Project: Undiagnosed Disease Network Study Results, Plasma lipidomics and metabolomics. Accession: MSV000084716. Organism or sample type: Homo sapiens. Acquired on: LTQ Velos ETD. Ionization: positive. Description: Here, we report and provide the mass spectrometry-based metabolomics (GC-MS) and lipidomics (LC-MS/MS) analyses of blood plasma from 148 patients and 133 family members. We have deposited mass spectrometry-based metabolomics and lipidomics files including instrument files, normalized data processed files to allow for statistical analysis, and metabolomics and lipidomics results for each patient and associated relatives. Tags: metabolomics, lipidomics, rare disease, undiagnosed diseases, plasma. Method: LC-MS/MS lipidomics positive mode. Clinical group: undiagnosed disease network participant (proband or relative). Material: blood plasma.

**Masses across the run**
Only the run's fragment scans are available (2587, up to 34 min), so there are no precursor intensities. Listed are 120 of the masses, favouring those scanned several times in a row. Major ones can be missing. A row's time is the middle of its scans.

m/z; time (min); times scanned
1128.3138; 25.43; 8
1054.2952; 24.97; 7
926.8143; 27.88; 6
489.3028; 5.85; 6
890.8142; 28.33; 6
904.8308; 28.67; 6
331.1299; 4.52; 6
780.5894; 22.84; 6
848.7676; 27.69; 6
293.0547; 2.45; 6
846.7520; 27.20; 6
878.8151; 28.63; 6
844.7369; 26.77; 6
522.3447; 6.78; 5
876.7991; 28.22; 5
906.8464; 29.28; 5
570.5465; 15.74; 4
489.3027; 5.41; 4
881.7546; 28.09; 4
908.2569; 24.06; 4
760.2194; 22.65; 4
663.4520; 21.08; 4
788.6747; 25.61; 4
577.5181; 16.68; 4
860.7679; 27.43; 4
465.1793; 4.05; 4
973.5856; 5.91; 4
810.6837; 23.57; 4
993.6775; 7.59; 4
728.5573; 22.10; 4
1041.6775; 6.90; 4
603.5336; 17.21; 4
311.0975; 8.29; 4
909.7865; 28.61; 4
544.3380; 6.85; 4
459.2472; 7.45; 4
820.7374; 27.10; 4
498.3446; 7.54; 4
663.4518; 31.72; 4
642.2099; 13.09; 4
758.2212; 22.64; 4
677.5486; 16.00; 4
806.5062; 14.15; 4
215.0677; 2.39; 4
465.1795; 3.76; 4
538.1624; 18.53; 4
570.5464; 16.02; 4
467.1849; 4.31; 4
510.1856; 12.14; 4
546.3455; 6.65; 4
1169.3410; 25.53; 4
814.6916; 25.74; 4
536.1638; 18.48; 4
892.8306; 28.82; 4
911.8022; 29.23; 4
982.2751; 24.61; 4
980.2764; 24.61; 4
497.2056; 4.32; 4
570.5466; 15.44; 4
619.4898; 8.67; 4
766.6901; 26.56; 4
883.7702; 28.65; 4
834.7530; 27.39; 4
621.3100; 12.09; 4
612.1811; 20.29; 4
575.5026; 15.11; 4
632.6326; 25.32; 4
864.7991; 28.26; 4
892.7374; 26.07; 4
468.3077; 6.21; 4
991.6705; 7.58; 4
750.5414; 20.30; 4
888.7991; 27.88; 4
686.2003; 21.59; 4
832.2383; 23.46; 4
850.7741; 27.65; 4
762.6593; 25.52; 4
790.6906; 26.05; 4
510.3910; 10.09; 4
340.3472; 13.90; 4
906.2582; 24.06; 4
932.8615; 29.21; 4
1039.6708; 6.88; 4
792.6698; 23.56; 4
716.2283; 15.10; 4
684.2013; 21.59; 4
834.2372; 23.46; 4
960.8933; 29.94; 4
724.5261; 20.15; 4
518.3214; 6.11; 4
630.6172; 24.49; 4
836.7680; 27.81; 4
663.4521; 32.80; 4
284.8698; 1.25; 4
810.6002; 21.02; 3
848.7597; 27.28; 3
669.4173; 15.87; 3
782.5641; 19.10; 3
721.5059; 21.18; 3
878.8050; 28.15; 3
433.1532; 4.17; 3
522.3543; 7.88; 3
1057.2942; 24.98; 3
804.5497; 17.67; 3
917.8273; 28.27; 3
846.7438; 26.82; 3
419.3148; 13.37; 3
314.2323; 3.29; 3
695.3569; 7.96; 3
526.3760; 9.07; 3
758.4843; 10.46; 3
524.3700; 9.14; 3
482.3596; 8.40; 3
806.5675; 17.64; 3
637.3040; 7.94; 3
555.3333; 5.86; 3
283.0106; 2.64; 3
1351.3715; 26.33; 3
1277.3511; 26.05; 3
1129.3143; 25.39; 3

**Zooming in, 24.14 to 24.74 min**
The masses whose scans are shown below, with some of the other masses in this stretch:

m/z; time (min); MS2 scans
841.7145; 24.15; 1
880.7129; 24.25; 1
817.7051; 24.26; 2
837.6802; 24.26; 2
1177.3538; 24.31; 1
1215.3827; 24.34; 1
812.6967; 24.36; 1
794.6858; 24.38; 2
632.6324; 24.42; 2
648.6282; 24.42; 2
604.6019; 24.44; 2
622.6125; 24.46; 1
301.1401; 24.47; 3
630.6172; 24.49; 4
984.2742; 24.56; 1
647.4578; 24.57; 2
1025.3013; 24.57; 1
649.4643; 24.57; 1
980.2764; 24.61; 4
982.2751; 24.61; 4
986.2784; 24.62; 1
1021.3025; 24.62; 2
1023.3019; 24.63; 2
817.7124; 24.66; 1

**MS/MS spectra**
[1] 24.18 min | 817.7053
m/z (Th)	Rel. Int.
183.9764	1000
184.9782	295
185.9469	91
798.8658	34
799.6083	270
Ion formula probably C47H96N2O6P+. The selected precursor is its M+2 isotope peak.

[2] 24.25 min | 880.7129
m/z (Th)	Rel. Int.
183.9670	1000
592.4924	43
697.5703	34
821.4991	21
Ion formula probably C52H99NO7P+. This scan alone may not settle the call. Some main peaks are unassigned, so the spectrum may be mixed.

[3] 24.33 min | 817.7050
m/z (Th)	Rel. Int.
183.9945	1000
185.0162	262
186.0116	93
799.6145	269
Ion formula probably C47H96N2O6P+. The selected precursor is its M+2 isotope peak.

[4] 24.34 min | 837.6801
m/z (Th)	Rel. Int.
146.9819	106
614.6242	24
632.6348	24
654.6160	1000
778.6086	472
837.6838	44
Probably SM 42:1;O2, C47H95N2O6P, as [M+Na]+.
Assigned peaks:
  146.9819 C2H5NaO4P+
  778.6086 C44H86NNaO6P+ (C3H9N lost)
  837.6838 precursor

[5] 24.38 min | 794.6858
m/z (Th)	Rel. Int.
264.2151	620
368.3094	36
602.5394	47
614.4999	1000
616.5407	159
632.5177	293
Ion C48H92NO7+, likely [M+H-H2O]+ of C48H93NO8; structure open. Class: Sphingolipids. This scan alone may not settle the call.
Assigned peaks:
  614.4999 C35H68NO7+
  616.5407 C40H72O4+•

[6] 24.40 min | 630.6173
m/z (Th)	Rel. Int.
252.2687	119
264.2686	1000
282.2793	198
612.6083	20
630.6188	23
A weak lead: Cer 42:2;O2, C42H81NO3, [M+H-H2O]+.
Assigned peaks:
  252.2687 C17H34N+
  264.2686 C18H34N+
  282.2793 C18H36NO+
  630.6188 precursor

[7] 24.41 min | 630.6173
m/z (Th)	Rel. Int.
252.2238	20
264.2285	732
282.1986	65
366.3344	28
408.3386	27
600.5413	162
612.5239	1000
Ion formula probably C42H80NO2+. This scan alone may not settle the call. Some main peaks are unassigned, so the spectrum may be mixed.

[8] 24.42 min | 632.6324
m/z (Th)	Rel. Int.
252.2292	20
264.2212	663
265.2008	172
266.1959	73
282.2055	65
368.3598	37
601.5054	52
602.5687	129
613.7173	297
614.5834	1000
Composition C42H82NO2+; not identified further. This scan alone may not settle the call. Some main peaks are unassigned, so the spectrum may be mixed.

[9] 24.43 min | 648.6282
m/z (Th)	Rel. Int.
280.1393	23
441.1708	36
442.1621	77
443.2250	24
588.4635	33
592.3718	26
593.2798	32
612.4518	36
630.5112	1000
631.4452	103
Comes out with scan 6, and the two masses fit one molecule, C42H81NO3, as [M+H-H2O]+ there and [M+H]+ here. So this ion is probably C42H82NO3+.

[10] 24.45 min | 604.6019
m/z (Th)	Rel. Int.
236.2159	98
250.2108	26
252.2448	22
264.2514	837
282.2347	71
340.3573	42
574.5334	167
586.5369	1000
Composition C40H78NO2+; not identified further. This scan alone may not settle the call. Some main peaks are unassigned, so the spectrum may be mixed.

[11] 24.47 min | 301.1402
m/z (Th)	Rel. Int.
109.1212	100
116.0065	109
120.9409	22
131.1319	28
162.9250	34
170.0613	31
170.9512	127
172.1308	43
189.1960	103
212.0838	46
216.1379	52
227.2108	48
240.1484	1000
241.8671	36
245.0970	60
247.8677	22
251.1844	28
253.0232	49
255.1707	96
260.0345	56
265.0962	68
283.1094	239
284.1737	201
Ion formula probably C16H22NaO4+.
Assigned peaks:
  240.1484 C15H21NaO+•
Ranked candidates for C16H22O4 [M+Na]+:
  0.28 MEHP, CCCCC(CC)COC(=O)c1ccccc1C(=O)O
  0.05 Diisobutyl phthalate, CC(C)COC(=O)c1ccccc1C(=O)OCC(C)C
  0.04 Dibutyl phthalate, CCCCOC(=O)c1ccccc1C(=O)OCCCC
  0.03 Octyl hydrogen phthalate, CCCCCCCCOC(=O)c1ccccc1C(=O)O
  0.60 other

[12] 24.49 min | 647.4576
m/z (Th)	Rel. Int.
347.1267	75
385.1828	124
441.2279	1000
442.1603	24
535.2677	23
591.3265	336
Composition C42H64O3P+; not identified further. This scan alone may not settle the call.

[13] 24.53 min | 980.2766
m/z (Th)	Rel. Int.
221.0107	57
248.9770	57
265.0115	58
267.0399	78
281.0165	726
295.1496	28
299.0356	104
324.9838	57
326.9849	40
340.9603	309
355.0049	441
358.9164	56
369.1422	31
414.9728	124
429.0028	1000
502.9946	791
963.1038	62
Ion C45H51NNaO22+, likely [M+Na]+ of C45H51NO22; structure open. This scan alone may not settle the call.
Assigned peaks:
  281.0165 C11H7NO8+•
  355.0049 C15H8NaO9+
  502.9946 C17H11O18+

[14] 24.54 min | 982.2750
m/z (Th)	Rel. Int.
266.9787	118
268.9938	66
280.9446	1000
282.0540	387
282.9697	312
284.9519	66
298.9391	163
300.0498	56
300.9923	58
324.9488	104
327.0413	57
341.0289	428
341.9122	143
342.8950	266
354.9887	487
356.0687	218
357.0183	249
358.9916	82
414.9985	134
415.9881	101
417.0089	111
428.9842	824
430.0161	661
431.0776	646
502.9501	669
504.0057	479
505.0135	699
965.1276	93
Ion formula probably C43H52NO25+. This scan alone may not settle the call.
Assigned peaks:
  300.0498 C15H10NO6+
  341.0289 C17H9O8+
  356.0687 C22H12O5+•
  414.9985 C11H11O17+
  430.0161 C19H10O12+•
  431.0776 C24H15O8+

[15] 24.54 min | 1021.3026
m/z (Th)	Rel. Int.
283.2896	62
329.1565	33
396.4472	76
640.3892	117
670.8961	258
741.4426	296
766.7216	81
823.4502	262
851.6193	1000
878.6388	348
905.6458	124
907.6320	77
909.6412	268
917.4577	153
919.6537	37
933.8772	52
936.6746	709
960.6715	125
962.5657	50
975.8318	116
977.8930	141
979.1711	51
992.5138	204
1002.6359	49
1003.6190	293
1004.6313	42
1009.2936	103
Ion formula probably C47H54N2NaO22+. Another ion of the same compound would help confirm this. Some main peaks are unassigned, so the spectrum may be mixed.

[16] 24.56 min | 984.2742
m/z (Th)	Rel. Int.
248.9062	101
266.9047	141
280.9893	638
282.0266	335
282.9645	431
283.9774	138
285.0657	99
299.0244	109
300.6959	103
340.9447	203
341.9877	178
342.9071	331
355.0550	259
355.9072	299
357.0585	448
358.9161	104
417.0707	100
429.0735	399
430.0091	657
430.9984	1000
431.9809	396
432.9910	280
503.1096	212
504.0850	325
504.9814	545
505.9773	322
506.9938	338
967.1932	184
Reads as siloxane background ion. This scan alone may not settle the call.

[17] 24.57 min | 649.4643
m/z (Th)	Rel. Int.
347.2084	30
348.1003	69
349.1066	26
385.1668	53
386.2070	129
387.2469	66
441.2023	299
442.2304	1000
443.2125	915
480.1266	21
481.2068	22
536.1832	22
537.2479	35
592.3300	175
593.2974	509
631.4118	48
Ion formula probably C42H64O3P+. The selected precursor is its M+2 isotope peak.

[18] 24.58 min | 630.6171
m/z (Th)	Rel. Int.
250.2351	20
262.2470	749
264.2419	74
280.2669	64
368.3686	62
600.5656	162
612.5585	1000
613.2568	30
Composition C42H80NO2+; not identified further. This scan alone may not settle the call. Some main peaks are unassigned, so the spectrum may be mixed.

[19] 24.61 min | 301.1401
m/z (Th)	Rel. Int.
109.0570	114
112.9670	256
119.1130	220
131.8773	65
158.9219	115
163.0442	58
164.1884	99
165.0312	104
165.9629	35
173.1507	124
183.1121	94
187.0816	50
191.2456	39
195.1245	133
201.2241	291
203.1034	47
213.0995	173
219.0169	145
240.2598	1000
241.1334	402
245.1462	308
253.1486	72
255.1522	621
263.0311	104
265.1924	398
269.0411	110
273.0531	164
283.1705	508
Ion formula probably C16H22NaO4+. This scan alone may not settle the call.

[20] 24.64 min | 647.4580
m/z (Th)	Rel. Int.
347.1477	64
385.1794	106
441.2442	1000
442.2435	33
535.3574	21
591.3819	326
Composition C42H64O3P+; not identified further. This scan alone may not settle the call. Some main peaks are unassigned, so the spectrum may be mixed.

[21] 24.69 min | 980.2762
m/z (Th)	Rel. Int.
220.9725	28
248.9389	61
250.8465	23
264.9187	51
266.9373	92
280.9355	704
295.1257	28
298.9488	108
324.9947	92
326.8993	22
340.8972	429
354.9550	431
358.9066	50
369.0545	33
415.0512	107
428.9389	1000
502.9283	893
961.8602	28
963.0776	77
Ion C45H51NNaO22+, likely [M+Na]+ of C45H51NO22; structure open. This scan alone may not settle the call.

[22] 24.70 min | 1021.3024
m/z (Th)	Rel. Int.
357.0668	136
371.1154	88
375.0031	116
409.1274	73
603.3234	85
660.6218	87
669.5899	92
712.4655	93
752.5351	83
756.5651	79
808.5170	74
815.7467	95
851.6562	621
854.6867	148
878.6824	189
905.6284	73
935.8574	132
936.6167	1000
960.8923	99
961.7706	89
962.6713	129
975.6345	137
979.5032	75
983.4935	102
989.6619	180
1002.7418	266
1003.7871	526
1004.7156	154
Ion formula probably C47H54N2NaO22+. Another ion of the same compound would help confirm this.

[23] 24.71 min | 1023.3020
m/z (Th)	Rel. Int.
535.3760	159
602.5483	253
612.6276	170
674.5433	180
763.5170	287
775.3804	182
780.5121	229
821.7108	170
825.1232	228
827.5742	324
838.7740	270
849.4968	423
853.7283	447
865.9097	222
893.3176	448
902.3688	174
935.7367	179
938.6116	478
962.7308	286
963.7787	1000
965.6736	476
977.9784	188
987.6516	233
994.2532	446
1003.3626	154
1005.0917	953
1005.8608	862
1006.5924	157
Ion formula probably C45H55N2O25+. Another ion of the same compound would help confirm this. Some main peaks are unassigned, so the spectrum may be mixed.

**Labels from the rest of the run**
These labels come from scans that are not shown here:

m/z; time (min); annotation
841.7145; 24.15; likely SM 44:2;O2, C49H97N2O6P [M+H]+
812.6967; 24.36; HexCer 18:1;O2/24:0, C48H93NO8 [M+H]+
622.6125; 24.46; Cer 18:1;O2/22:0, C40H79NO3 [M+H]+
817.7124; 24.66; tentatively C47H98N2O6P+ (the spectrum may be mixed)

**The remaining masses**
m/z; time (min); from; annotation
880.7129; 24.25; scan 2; tentatively C52H99NO7P+ (the spectrum may be mixed)
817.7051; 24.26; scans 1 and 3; perhaps an isotope peak of C47H96N2O6P+
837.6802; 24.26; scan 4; likely SM 42:1;O2, C47H95N2O6P [M+Na]+
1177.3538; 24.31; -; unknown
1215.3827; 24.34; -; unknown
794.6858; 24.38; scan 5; probably C48H93NO8 [M+H-H2O]+
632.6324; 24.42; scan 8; probably C42H82NO2+ (the spectrum may be mixed)
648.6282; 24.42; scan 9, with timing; probably [M+H]+ of the molecule that gives 630.6172 (tentatively Cer 42:2;O2)
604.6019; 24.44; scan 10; probably C40H78NO2+ (the spectrum may be mixed)
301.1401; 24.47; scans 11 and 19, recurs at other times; tentatively C16H22NaO4+ (perhaps background, or a peak's tail)
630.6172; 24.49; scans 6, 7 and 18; tentatively Cer 42:2;O2, C42H81NO3 [M+H-H2O]+
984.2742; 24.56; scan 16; probably a siloxane background ion
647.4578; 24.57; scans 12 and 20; probably C42H64O3P+
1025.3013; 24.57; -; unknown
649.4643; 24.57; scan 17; perhaps an isotope peak of C42H64O3P+
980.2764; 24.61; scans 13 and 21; probably C45H51NO22 [M+Na]+
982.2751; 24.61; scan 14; tentatively C43H52NO25+
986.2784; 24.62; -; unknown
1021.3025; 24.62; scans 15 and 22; tentatively C47H54N2NaO22+ (the spectrum may be mixed)
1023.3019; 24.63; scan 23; tentatively C45H55N2O25+ (the spectrum may be mixed)

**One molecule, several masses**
- At 24.49 min, 2 masses probably come from one molecule, tentatively Cer 42:2;O2 (C42H81NO3): 630.6172 [M+H-H2O]+ and 648.6282 [M+H]+.